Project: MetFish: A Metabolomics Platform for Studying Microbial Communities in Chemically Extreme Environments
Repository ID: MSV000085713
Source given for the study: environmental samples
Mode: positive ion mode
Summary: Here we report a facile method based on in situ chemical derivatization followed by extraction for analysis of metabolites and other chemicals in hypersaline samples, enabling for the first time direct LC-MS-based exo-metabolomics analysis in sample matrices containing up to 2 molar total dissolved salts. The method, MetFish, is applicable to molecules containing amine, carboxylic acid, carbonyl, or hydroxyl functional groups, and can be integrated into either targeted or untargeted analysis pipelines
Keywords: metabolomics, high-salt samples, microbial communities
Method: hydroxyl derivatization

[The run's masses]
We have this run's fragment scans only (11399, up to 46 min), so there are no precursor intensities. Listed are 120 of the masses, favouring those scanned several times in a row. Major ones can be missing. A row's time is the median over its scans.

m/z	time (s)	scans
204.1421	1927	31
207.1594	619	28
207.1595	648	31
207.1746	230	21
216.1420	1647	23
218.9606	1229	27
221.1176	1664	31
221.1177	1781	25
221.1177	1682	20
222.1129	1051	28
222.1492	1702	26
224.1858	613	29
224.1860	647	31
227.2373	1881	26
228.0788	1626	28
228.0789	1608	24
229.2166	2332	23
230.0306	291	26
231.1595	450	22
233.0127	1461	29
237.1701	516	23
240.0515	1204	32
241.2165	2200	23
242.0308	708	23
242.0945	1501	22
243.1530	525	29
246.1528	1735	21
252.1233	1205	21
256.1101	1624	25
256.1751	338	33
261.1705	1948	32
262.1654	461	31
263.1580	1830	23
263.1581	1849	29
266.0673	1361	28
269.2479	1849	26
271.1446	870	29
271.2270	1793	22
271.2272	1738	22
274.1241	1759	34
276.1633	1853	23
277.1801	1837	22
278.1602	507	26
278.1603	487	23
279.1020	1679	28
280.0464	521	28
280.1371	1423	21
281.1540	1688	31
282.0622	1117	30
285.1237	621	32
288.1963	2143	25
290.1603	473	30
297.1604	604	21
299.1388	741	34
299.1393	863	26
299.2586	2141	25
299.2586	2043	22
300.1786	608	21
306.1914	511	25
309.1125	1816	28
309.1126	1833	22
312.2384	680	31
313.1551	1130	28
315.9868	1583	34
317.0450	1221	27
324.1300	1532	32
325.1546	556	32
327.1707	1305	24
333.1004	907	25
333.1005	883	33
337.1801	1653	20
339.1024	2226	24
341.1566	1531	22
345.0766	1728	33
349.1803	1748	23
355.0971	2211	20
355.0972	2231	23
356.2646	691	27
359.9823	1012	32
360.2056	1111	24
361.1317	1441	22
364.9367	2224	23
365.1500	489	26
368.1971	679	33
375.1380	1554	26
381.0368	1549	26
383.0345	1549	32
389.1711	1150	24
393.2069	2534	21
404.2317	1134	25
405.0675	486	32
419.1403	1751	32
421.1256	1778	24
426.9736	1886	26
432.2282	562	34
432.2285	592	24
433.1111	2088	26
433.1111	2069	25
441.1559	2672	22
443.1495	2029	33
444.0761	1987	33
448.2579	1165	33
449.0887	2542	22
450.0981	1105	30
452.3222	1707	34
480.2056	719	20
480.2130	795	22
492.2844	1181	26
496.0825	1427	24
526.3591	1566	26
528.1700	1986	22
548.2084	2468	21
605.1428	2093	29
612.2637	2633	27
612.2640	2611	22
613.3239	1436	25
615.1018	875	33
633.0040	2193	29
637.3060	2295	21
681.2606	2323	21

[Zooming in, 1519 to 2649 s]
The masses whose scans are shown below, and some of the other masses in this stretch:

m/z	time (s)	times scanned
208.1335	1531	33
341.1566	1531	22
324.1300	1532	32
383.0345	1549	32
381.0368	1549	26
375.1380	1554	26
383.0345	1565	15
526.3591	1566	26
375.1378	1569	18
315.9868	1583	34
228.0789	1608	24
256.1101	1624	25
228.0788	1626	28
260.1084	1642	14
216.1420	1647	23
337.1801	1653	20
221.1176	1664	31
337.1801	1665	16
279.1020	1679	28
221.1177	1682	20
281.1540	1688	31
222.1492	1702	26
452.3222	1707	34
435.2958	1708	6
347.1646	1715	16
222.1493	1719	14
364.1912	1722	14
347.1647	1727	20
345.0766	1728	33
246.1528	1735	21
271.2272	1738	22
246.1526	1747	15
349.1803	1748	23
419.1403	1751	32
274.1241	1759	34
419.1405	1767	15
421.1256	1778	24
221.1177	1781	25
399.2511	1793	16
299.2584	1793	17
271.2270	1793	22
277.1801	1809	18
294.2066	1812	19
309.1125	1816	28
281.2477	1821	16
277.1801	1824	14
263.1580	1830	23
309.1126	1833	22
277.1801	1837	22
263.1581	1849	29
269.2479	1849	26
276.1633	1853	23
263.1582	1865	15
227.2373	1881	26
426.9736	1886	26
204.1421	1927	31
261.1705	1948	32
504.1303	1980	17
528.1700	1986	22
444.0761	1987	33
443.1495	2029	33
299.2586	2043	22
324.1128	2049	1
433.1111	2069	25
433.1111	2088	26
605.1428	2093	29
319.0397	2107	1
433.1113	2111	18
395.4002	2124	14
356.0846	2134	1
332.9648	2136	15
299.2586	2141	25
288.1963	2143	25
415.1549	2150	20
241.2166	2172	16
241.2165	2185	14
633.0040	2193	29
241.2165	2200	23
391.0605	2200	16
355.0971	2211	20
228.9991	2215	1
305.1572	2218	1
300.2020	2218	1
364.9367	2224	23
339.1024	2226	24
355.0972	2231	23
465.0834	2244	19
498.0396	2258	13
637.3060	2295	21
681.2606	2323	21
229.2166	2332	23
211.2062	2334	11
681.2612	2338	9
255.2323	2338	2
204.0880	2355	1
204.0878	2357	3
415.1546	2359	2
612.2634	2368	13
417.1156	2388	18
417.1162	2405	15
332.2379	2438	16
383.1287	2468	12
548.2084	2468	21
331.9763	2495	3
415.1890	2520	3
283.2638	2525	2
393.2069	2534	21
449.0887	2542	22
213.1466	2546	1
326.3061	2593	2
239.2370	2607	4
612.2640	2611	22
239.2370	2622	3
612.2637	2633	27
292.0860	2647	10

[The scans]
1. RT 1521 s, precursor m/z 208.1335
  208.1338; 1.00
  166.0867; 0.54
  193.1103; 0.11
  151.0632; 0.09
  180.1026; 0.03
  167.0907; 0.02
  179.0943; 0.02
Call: Composition C12H18NO2+; not identified further. Estimated probability 0.99.
Annotated peaks:
m/z 208.1338 precursor
m/z 193.1103 C11H15NO2+•
m/z 180.1026 C10H14NO2+
m/z 166.0867 C9H12NO2+
m/z 151.0632 C8H9NO2+•

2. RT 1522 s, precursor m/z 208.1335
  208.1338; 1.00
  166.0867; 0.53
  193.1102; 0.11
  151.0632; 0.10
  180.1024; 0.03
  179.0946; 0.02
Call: Composition C12H18NO2+; not identified further. Estimated probability 0.99.
Annotated peaks:
m/z 208.1338 precursor
m/z 193.1102 C11H15NO2+•
m/z 180.1024 C10H14NO2+
m/z 166.0867 C9H12NO2+
m/z 151.0632 C8H9NO2+•

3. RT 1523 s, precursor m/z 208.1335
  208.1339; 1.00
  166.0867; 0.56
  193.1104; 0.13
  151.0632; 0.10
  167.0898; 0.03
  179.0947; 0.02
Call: Composition C12H18NO2+; not identified further. Estimated probability 0.99.
Annotated peaks:
m/z 208.1339 precursor
m/z 193.1104 C11H15NO2+•
m/z 166.0867 C9H12NO2+
m/z 151.0632 C8H9NO2+•

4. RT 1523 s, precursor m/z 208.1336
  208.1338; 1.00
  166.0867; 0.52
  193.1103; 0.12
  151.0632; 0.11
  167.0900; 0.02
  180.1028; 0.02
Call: Composition C12H18NO2+; not identified further. Estimated probability 0.99.
Annotated peaks:
m/z 208.1338 precursor
m/z 193.1103 C11H15NO2+•
m/z 166.0867 C9H12NO2+
m/z 151.0632 C8H9NO2+•

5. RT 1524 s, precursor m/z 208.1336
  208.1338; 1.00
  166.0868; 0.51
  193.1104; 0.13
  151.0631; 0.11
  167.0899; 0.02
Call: Composition C12H18NO2+; not identified further. Estimated probability 1.00.
Annotated peaks:
m/z 208.1338 precursor
m/z 193.1104 C11H15NO2+•
m/z 166.0868 C9H12NO2+
m/z 151.0631 C8H9NO2+•

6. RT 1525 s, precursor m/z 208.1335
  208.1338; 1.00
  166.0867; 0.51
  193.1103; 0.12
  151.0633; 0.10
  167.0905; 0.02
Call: Composition C12H18NO2+; not identified further. Estimated probability 0.99.
Annotated peaks:
m/z 208.1338 precursor
m/z 193.1103 C11H15NO2+•
m/z 166.0867 C9H12NO2+
m/z 151.0633 C8H9NO2+•

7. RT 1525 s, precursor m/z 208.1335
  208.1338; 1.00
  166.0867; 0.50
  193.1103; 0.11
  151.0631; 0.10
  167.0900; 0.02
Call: Composition C12H18NO2+; not identified further. Estimated probability 0.99.
Annotated peaks:
m/z 208.1338 precursor
m/z 193.1103 C11H15NO2+•
m/z 166.0867 C9H12NO2+
m/z 151.0631 C8H9NO2+•

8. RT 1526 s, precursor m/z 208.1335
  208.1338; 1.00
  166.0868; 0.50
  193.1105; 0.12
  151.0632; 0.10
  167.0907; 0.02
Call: Composition C12H18NO2+; not identified further. Estimated probability 0.99.
Annotated peaks:
m/z 208.1338 precursor
m/z 193.1105 C11H15NO2+•
m/z 166.0868 C9H12NO2+
m/z 151.0632 C8H9NO2+•

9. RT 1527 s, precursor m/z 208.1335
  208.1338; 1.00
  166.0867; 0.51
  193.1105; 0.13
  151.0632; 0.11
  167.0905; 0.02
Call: Composition C12H18NO2+; not identified further. Estimated probability 0.99.
Annotated peaks:
m/z 208.1338 precursor
m/z 193.1105 C11H15NO2+•
m/z 166.0867 C9H12NO2+
m/z 151.0632 C8H9NO2+•

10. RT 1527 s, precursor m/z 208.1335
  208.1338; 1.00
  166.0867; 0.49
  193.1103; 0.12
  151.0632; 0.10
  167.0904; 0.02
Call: Composition C12H18NO2+; not identified further. Estimated probability 0.99.
Annotated peaks:
m/z 208.1338 precursor
m/z 193.1103 C11H15NO2+•
m/z 166.0867 C9H12NO2+
m/z 151.0632 C8H9NO2+•

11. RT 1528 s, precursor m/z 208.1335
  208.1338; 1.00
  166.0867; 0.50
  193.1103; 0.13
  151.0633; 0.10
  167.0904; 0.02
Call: Composition C12H18NO2+; not identified further. Estimated probability 0.99.
Annotated peaks:
m/z 208.1338 precursor
m/z 193.1103 C11H15NO2+•
m/z 166.0867 C9H12NO2+
m/z 151.0633 C8H9NO2+•

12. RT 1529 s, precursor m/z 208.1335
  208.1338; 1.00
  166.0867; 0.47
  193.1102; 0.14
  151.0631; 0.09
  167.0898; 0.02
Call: Composition C12H18NO2+; not identified further. Estimated probability 0.99.
Annotated peaks:
m/z 208.1338 precursor
m/z 193.1102 C11H15NO2+•
m/z 166.0867 C9H12NO2+
m/z 151.0631 C8H9NO2+•

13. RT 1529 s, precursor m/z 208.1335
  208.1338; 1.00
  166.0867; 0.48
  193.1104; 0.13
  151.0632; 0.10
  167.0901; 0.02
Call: Composition C12H18NO2+; not identified further. Estimated probability 0.99.
Annotated peaks:
m/z 208.1338 precursor
m/z 193.1104 C11H15NO2+•
m/z 166.0867 C9H12NO2+
m/z 151.0632 C8H9NO2+•

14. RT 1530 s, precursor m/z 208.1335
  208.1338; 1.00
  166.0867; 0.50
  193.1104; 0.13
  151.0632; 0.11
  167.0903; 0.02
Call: Composition C12H18NO2+; not identified further. Estimated probability 0.99.
Annotated peaks:
m/z 208.1338 precursor
m/z 193.1104 C11H15NO2+•
m/z 166.0867 C9H12NO2+
m/z 151.0632 C8H9NO2+•

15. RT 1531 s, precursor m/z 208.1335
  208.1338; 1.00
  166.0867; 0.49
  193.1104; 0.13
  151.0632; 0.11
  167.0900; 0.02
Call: Composition C12H18NO2+; not identified further. Estimated probability 0.99.
Annotated peaks:
m/z 208.1338 precursor
m/z 193.1104 C11H15NO2+•
m/z 166.0867 C9H12NO2+
m/z 151.0632 C8H9NO2+•

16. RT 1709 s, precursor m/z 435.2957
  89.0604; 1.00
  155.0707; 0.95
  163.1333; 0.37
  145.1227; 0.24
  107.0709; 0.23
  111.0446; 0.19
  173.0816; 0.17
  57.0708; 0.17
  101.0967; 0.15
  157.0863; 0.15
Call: [M+H]+, C22H42O8, CCCCOCCOCCOC(=O)CCCCC(=O)OCCOCCOCCCC, Bis[2-(2-butoxyethoxy)ethyl] hexandioate [level 2].
Annotated peaks:
m/z 173.0816 C8H13O4+
m/z 163.1333 C8H19O3+ (*OCCOCCOCCCC)
m/z 157.0863 C8H13O3+
m/z 155.0707 C8H11O3+
m/z 145.1227 C8H17O2+ (*CCOCCOCCCC)
m/z 111.0446 C6H7O2+
m/z 107.0709 C4H11O3+
m/z 101.0967 C6H13O+ (*CCOCCCC)
m/z 89.0604 C4H9O2+
m/z 57.0708 C4H9+ (*CCCC)

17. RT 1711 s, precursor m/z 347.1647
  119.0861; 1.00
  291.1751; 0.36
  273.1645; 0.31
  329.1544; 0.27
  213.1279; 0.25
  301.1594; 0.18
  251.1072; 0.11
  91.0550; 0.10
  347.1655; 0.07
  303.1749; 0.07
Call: Best ion formula, uncertain: C23H23O3+. Estimated probability 0.80.
Annotated peaks:
m/z 347.1655 precursor
m/z 329.1544 C23H21O2+
m/z 303.1749 C22H23O+
m/z 301.1594 C22H21O+
m/z 291.1751 C21H23O+
m/z 273.1645 C21H21+
m/z 251.1072 C17H15O2+
m/z 213.1279 C15H17O+
m/z 119.0861 C9H11+
m/z 91.0550 C7H7+

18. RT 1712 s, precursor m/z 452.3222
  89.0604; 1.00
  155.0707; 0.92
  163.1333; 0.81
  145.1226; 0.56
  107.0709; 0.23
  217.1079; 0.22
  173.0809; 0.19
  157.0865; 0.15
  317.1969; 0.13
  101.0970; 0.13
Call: Appears at about the same time as scan 16, and the two masses fit one molecule, C22H42O8, as [M+H]+ there and [M+NH4]+ here. Bis[2-(2-butoxyethoxy)ethyl] hexandioate, CCCCOCCOCCOC(=O)CCCCC(=O)OCCOCCOCCCC or a close isomer (C22H42O8, [M+NH4]+). Estimated probability 0.95.
Chance of each structure for C22H42O8 [M+NH4]+:
Bis[2-(2-butoxyethoxy)ethyl] hexandioate, CCCCOCCOCCOC(=O)CCCCC(=O)OCCOCCOCCCC, p=36%
bis[2-(2-butoxyethoxy)ethyl] 2-propylpropanedioate, CCCCOCCOCCOC(=O)C(CCC)C(=O)OCCOCCOCCCC, p=3%
none of these, p=61%
Annotated peaks:
m/z 217.1079 C10H17O5+
m/z 173.0809 C8H13O4+
m/z 163.1333 C8H19O3+
m/z 157.0865 C8H13O3+
m/z 155.0707 C8H11O3+
m/z 145.1226 C8H17O2+
m/z 107.0709 C4H11O3+
m/z 101.0970 C6H13O+
m/z 89.0604 C4H9O2+

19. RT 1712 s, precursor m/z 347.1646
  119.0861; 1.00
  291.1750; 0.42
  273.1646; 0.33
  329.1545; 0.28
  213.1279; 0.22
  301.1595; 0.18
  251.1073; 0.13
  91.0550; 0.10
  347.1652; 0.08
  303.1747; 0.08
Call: Best ion formula, uncertain: C23H23O3+. Estimated probability 0.80.
Annotated peaks:
m/z 347.1652 precursor
m/z 329.1545 C23H21O2+
m/z 301.1595 C22H21O+
m/z 291.1750 C21H23O+
m/z 273.1646 C21H21+
m/z 251.1073 C17H15O2+
m/z 213.1279 C15H17O+
m/z 119.0861 C9H11+
m/z 91.0550 C7H7+

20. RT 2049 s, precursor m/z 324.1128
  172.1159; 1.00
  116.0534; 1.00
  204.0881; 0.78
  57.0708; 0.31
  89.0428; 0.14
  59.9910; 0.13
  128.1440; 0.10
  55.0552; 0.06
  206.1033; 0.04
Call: Small ions: 128.1440 C8H18N+, 57.0708 C4H9+.

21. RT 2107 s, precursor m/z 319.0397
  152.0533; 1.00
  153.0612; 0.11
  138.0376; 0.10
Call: C15H15N2S3+; most likely C15H14N2S3 as [M+H]+. No structure assigned. Estimated probability 0.81. Likely class: Benzothiazoles.
Chance of each structure for C15H14N2S3 [M+H]+:
CN(C)c1ccc(SSc2nc3ccccc3s2)cc1 (in silico), p=16%
none of these, p=84%
Annotated peaks:
m/z 153.0612 C8H11NS+•
m/z 152.0533 C8H10NS+
m/z 138.0376 C7H8NS+

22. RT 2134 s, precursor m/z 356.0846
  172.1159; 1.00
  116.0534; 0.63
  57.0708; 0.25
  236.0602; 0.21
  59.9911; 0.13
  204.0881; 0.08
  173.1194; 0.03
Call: Small ions: 57.0708 C4H9+. Candidate ion formulas, none certain: C12H22NO7S2+ 0.20.

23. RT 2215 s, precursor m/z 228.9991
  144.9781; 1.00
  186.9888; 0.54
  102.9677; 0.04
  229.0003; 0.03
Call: Reads as inorganic or metal-containing ion. Estimated probability 0.80.

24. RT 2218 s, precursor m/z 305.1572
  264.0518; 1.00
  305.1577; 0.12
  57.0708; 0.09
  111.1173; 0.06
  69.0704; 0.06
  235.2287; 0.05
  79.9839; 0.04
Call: Small ions: 111.1173 C8H15+, 69.0704 C5H9+, 57.0708 C4H9+.

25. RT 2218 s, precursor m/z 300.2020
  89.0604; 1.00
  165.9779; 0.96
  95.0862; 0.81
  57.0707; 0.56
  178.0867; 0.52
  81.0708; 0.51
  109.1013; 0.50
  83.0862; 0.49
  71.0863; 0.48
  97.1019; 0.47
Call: Best ion formula, uncertain: C12H30NO7+. The call may need more than this one scan. Estimated probability 0.83.
Chance of each structure for C12H26O7 [M+NH4]+:
Hexaethylene glycol, OCCOCCOCCOCCOCCOCCO, p=53%
none of these, p=47%
Annotated peaks:
m/z 109.1013 C8H13+
m/z 97.1019 C7H13+
m/z 95.0862 C7H11+
m/z 89.0604 C4H9O2+
m/z 83.0862 C6H11+
m/z 81.0708 C6H9+
m/z 71.0863 C5H11+
m/z 57.0707 C4H9+

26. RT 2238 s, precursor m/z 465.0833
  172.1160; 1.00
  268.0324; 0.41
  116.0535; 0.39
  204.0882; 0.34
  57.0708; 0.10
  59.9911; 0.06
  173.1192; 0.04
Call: Small ions: 57.0708 C4H9+. Candidate ion formulas, none certain: C15H22N4O9PS+ 0.09.

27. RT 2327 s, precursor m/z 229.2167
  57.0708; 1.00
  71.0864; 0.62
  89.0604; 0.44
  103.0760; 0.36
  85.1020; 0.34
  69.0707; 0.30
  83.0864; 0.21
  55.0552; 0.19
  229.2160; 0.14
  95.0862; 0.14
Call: C14H28O2, [M+H]+: Myristic acid or an isomer (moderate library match). CCCCCCCCCCCCCC(=O)O The spectrum does not separate it from FA 14:0. Belongs to Lipids and lipid-like molecules / Fatty Acyls.
Annotated peaks:
m/z 229.2160 precursor
m/z 103.0760 C5H11O2+
m/z 95.0862 C7H11+
m/z 85.1020 C6H13+
m/z 83.0864 C6H11+
m/z 71.0864 C5H11+
m/z 69.0707 C5H9+
m/z 57.0708 C4H9+
m/z 55.0552 C4H7+

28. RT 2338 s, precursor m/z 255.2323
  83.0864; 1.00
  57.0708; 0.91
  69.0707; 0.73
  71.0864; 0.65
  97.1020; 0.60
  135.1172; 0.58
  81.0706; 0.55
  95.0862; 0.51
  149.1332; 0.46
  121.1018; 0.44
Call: Composition C16H31O2+; not identified further. Estimated probability 1.00. Likely class: Fatty Acyls.
Annotated peaks:
m/z 135.1172 C10H15+
m/z 121.1018 C9H13+
m/z 97.1020 C7H13+
m/z 95.0862 C7H11+
m/z 83.0864 C6H11+
m/z 81.0706 C6H9+
m/z 71.0864 C5H11+
m/z 69.0707 C5H9+
m/z 57.0708 C4H9+

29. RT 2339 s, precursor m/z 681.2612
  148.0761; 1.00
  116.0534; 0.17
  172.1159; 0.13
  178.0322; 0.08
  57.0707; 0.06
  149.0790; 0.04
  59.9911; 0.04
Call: Ion C33H36F3N8O3S+; neutral C33H35F3N8O3S, RDBE 19; structure open.
Annotated peaks:
m/z 172.1159 C9H18NS+
m/z 148.0761 C9H10NO+
m/z 116.0534 C5H10NS+
m/z 59.9911 CH2NS+
m/z 57.0707 C4H9+

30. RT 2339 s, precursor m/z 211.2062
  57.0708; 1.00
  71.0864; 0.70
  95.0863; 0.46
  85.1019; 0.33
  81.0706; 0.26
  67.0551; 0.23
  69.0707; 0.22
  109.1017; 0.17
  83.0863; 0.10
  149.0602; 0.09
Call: This mass peaks at the same time as that of scan 27, and the two masses fit one molecule, C14H28O2, as [M+H]+ there and [M+H-H2O]+ here. That would make the ion C14H27O+.
Annotated peaks:
m/z 109.1017 C8H13+
m/z 95.0863 C7H11+
m/z 85.1019 C6H13+
m/z 83.0863 C6H11+
m/z 81.0706 C6H9+
m/z 71.0864 C5H11+
m/z 69.0707 C5H9+
m/z 67.0551 C5H7+
m/z 57.0708 C4H9+

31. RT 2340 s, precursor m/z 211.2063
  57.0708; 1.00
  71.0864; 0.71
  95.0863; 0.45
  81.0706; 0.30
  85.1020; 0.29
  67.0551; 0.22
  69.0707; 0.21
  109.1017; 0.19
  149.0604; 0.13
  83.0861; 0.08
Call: This mass peaks at the same time as that of scan 27, and the two masses fit one molecule, C14H28O2, as [M+H]+ there and [M+H-H2O]+ here. That would make the ion C14H27O+.
Annotated peaks:
m/z 109.1017 C8H13+
m/z 95.0863 C7H11+
m/z 85.1020 C6H13+
m/z 83.0861 C6H11+
m/z 81.0706 C6H9+
m/z 71.0864 C5H11+
m/z 69.0707 C5H9+
m/z 67.0551 C5H7+
m/z 57.0708 C4H9+

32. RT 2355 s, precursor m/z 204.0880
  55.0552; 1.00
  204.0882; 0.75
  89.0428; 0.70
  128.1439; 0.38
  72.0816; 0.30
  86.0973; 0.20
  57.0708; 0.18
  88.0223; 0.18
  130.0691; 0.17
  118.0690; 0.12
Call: Composition C9H18NS2+; not identified further. Estimated probability 0.94.
Annotated peaks:
m/z 204.0882 precursor
m/z 130.0691 C6H12NS+
m/z 128.1439 C8H18N+
m/z 118.0690 C5H12NS+
m/z 89.0428 C4H9S+
m/z 88.0223 C3H6NS+
m/z 86.0973 C5H12N+
m/z 72.0816 C4H10N+
m/z 57.0708 C4H9+
m/z 55.0552 C4H7+

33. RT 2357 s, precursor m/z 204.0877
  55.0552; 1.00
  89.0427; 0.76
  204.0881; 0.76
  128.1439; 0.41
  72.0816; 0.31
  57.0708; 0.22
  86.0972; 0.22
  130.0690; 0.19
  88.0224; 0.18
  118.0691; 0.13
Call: Composition C9H18NS2+; not identified further. Estimated probability 0.94.
Annotated peaks:
m/z 204.0881 precursor
m/z 130.0690 C6H12NS+
m/z 128.1439 C8H18N+
m/z 118.0691 C5H12NS+
m/z 89.0427 C4H9S+
m/z 88.0224 C3H6NS+
m/z 86.0972 C5H12N+
m/z 72.0816 C4H10N+
m/z 57.0708 C4H9+
m/z 55.0552 C4H7+

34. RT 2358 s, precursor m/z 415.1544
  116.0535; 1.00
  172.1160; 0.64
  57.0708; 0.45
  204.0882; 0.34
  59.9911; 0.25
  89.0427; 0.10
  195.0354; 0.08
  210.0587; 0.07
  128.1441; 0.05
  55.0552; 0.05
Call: Small ions: 128.1441 C8H18N+, 57.0708 C4H9+. Candidate ion formulas, none certain: C18H27N2O7S+ 0.48.

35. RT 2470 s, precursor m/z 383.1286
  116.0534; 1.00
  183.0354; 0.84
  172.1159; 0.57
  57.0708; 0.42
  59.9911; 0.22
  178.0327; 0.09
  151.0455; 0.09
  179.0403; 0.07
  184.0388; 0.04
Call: Small ions: 57.0708 C4H9+.

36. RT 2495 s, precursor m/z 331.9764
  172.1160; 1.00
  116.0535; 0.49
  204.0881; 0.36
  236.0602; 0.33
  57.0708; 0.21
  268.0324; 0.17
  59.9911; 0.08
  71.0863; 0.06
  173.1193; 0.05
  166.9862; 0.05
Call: Small ions: 71.0863 C5H11+, 57.0708 C4H9+.

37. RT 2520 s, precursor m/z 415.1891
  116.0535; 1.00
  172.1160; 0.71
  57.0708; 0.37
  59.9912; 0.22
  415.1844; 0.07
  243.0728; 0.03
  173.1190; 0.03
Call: C18H36N2NaOS3+; most likely C18H36N2OS3 as [M+Na]+. No structure assigned. Another ion of the same compound would help confirm this. Estimated probability 0.83.
Annotated peaks:
m/z 172.1160 C9H18NS+
m/z 116.0535 C5H10NS+
m/z 59.9912 CH2NS+
m/z 57.0708 C4H9+

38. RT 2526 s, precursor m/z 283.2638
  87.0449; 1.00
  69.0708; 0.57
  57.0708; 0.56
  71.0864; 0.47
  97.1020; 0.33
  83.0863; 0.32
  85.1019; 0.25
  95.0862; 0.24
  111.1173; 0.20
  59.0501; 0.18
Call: Composition C18H35O2+; not identified further. Estimated probability 1.00. Likely class: Fatty Acyls.
Annotated peaks:
m/z 111.1173 C8H15+
m/z 97.1020 C7H13+
m/z 95.0862 C7H11+
m/z 87.0449 C4H7O2+
m/z 85.1019 C6H13+
m/z 83.0863 C6H11+
m/z 71.0864 C5H11+
m/z 69.0708 C5H9+
m/z 59.0501 C3H7O+
m/z 57.0708 C4H9+

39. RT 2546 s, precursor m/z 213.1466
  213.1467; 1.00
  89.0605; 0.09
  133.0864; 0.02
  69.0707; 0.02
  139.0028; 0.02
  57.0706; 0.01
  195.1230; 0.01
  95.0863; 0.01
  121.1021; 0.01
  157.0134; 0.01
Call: Tentatively 2-[2-(Hexyloxy)ethoxy]ethanol, CCCCCCOCCOCCO (C10H22O3, [M+Na]+). Estimated probability 0.68.
Chance of each structure for C10H22O3 [M+Na]+:
2-[2-(Hexyloxy)ethoxy]ethanol, CCCCCCOCCOCCO, p=68%
none of these, p=32%
Annotated peaks:
m/z 213.1467 precursor
m/z 133.0864 C6H13O3+
m/z 121.1021 C9H13+
m/z 95.0863 C7H11+
m/z 89.0605 C4H9O2+
m/z 69.0707 C5H9+
m/z 57.0706 C4H9+

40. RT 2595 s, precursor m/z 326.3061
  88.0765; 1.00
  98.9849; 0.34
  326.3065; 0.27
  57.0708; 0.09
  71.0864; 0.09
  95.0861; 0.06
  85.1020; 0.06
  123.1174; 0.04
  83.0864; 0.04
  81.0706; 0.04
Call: Composition C20H40NO2+; not identified further. Estimated probability 1.00.
Annotated peaks:
m/z 326.3065 precursor
m/z 123.1174 C9H15+
m/z 95.0861 C7H11+
m/z 88.0765 C4H10NO+
m/z 85.1020 C6H13+
m/z 83.0864 C6H11+
m/z 71.0864 C5H11+
m/z 57.0708 C4H9+

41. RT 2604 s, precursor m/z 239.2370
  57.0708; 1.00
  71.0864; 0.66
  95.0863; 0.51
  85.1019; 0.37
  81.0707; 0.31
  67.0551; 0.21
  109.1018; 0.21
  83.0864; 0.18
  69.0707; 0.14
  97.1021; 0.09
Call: Composition C16H31O+; not identified further. Estimated probability 1.00. Likely class: Fatty Acyls.
Annotated peaks:
m/z 109.1018 C8H13+
m/z 97.1021 C7H13+
m/z 95.0863 C7H11+
m/z 85.1019 C6H13+
m/z 83.0864 C6H11+
m/z 81.0707 C6H9+
m/z 71.0864 C5H11+
m/z 69.0707 C5H9+
m/z 67.0551 C5H7+
m/z 57.0708 C4H9+

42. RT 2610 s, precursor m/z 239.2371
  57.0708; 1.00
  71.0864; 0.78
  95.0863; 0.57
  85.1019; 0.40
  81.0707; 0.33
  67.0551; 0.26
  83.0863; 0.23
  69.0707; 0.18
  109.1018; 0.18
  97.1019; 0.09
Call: Composition C16H31O+; not identified further. Estimated probability 1.00. Likely class: Fatty Acyls.
Annotated peaks:
m/z 109.1018 C8H13+
m/z 97.1019 C7H13+
m/z 95.0863 C7H11+
m/z 85.1019 C6H13+
m/z 83.0863 C6H11+
m/z 81.0707 C6H9+
m/z 71.0864 C5H11+
m/z 69.0707 C5H9+
m/z 67.0551 C5H7+
m/z 57.0708 C4H9+

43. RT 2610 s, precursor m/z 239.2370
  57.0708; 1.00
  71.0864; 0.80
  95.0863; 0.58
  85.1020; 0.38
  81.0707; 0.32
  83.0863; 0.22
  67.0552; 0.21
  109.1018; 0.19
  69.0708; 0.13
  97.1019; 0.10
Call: Composition C16H31O+; not identified further. Estimated probability 1.00. Likely class: Fatty Acyls.
Annotated peaks:
m/z 109.1018 C8H13+
m/z 97.1019 C7H13+
m/z 95.0863 C7H11+
m/z 85.1020 C6H13+
m/z 83.0863 C6H11+
m/z 81.0707 C6H9+
m/z 71.0864 C5H11+
m/z 69.0708 C5H9+
m/z 67.0552 C5H7+
m/z 57.0708 C4H9+

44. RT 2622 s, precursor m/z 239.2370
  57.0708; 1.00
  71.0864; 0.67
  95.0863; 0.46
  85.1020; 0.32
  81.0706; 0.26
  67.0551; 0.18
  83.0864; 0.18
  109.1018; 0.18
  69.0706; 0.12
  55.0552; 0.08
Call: Composition C16H31O+; not identified further. Estimated probability 1.00. Likely class: Fatty Acyls.
Annotated peaks:
m/z 109.1018 C8H13+
m/z 95.0863 C7H11+
m/z 85.1020 C6H13+
m/z 83.0864 C6H11+
m/z 81.0706 C6H9+
m/z 71.0864 C5H11+
m/z 69.0706 C5H9+
m/z 67.0551 C5H7+
m/z 57.0708 C4H9+
m/z 55.0552 C4H7+

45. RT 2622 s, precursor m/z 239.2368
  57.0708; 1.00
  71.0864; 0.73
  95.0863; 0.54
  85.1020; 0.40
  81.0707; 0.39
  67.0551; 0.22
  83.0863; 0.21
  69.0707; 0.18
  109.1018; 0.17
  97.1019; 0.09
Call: Composition C16H31O+; not identified further. Estimated probability 1.00. Likely class: Fatty Acyls.
Annotated peaks:
m/z 109.1018 C8H13+
m/z 97.1019 C7H13+
m/z 95.0863 C7H11+
m/z 85.1020 C6H13+
m/z 83.0863 C6H11+
m/z 81.0707 C6H9+
m/z 71.0864 C5H11+
m/z 69.0707 C5H9+
m/z 67.0551 C5H7+
m/z 57.0708 C4H9+

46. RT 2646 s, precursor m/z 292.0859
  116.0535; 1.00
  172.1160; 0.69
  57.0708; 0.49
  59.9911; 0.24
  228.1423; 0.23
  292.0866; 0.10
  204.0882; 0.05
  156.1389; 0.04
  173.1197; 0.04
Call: Mass differences fit C6H8O6 to 116.0535. Small ions: 57.0708 C4H9+. Candidate ion formulas, none certain: C11H18NO6S+ 0.38.

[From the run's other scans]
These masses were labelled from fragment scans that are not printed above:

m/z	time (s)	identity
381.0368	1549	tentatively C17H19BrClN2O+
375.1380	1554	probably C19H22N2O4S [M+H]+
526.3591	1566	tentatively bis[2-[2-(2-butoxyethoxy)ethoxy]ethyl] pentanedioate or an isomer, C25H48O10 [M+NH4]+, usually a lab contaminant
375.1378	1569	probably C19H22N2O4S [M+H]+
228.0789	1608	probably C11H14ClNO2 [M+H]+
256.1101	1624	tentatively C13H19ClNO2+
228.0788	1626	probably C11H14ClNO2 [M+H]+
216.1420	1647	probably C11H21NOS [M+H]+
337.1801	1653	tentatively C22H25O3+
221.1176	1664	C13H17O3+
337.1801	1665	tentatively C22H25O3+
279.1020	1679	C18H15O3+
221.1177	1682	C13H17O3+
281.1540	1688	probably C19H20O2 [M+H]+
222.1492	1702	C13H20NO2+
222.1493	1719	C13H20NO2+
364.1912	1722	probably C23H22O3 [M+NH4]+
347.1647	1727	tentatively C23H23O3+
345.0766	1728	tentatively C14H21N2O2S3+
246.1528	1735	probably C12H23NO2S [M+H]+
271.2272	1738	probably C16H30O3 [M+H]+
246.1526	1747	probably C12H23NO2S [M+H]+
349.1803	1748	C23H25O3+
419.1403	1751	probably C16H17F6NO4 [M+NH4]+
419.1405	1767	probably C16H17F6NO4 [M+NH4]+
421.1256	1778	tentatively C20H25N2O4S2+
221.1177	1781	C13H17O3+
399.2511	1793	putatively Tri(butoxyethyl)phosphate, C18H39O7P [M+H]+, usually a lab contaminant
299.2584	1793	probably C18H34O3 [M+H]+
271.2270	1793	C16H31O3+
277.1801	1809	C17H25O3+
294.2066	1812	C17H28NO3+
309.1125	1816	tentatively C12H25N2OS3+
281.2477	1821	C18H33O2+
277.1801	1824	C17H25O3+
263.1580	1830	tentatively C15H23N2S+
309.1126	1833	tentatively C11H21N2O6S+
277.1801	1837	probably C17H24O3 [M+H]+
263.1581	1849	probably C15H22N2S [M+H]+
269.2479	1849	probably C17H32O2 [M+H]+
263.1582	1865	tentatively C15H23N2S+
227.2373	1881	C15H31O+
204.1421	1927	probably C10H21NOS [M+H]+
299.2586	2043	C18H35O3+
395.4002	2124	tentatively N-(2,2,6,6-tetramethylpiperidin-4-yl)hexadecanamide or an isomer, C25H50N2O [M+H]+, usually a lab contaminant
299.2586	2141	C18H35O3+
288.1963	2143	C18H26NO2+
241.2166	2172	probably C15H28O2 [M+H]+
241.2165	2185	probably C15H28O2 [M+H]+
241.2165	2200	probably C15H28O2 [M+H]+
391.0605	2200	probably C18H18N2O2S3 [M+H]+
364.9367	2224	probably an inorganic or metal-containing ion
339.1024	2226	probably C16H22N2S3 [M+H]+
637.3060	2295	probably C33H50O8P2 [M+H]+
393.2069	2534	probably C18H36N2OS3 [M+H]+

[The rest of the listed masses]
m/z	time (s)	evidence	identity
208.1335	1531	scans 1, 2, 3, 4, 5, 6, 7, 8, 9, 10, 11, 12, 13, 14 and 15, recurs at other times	C12H18NO2+ (perhaps background, or a peak's tail)
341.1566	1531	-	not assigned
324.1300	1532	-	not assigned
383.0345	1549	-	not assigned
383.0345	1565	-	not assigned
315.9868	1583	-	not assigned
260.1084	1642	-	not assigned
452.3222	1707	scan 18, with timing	probably [M+NH4]+ of the molecule that gives 435.2958 (putatively Bis[2-(2-butoxyethoxy)ethyl] hexandioate), usually a lab contaminant
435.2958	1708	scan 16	putatively Bis[2-(2-butoxyethoxy)ethyl] hexandioate, C22H42O8 [M+H]+, usually a lab contaminant
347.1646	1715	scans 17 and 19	tentatively C23H23O3+
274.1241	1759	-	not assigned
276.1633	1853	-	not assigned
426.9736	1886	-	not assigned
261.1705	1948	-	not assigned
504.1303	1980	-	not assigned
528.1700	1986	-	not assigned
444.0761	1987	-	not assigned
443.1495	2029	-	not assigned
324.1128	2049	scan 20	not assigned
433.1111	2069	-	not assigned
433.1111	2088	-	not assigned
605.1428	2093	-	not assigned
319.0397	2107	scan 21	probably C15H14N2S3 [M+H]+
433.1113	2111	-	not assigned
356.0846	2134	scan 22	not assigned
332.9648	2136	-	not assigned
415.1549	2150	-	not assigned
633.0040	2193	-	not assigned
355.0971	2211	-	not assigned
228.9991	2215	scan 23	probably an inorganic or metal-containing ion
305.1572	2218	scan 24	not assigned
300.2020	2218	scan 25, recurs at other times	tentatively C12H30NO7+ (perhaps background, or a peak's tail)
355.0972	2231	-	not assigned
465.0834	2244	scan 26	not assigned
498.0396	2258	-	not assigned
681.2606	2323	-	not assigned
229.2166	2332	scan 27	tentatively Myristic acid or an isomer, C14H28O2 [M+H]+
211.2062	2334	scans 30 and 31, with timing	probably [M+H-H2O]+ of the molecule that gives 229.2166 (tentatively Myristic acid or an isomer)
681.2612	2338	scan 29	C33H36F3N8O3S+
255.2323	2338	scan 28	C16H31O2+
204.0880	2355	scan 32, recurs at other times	C9H18NS2+ (perhaps background, or a peak's tail)
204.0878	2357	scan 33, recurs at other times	C9H18NS2+ (perhaps background, or a peak's tail)
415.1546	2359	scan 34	not assigned
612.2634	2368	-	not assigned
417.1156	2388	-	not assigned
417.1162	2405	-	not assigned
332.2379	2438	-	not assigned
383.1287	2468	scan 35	not assigned
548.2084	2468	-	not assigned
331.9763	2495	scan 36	not assigned
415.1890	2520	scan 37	probably C18H36N2OS3 [M+Na]+
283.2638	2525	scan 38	C18H35O2+
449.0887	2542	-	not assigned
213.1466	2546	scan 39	tentatively 2-[2-(Hexyloxy)ethoxy]ethanol, C10H22O3 [M+Na]+, usually a lab contaminant
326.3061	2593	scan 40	C20H40NO2+
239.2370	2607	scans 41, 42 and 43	C16H31O+
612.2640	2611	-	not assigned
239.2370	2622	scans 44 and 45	C16H31O+
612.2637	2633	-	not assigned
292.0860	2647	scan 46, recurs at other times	not assigned (perhaps background, or a peak's tail)

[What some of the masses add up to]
- At 1708 s, 2 masses probably come from one molecule, putatively Bis[2-(2-butoxyethoxy)ethyl] hexandioate (C22H42O8), usually a lab contaminant: 435.2958 [M+H]+ and 452.3222 [M+NH4]+.
- At 2332 s, 2 masses probably come from one molecule, tentatively Myristic acid or an isomer (C14H28O2): 229.2166 [M+H]+ and 211.2062 [M+H-H2O]+.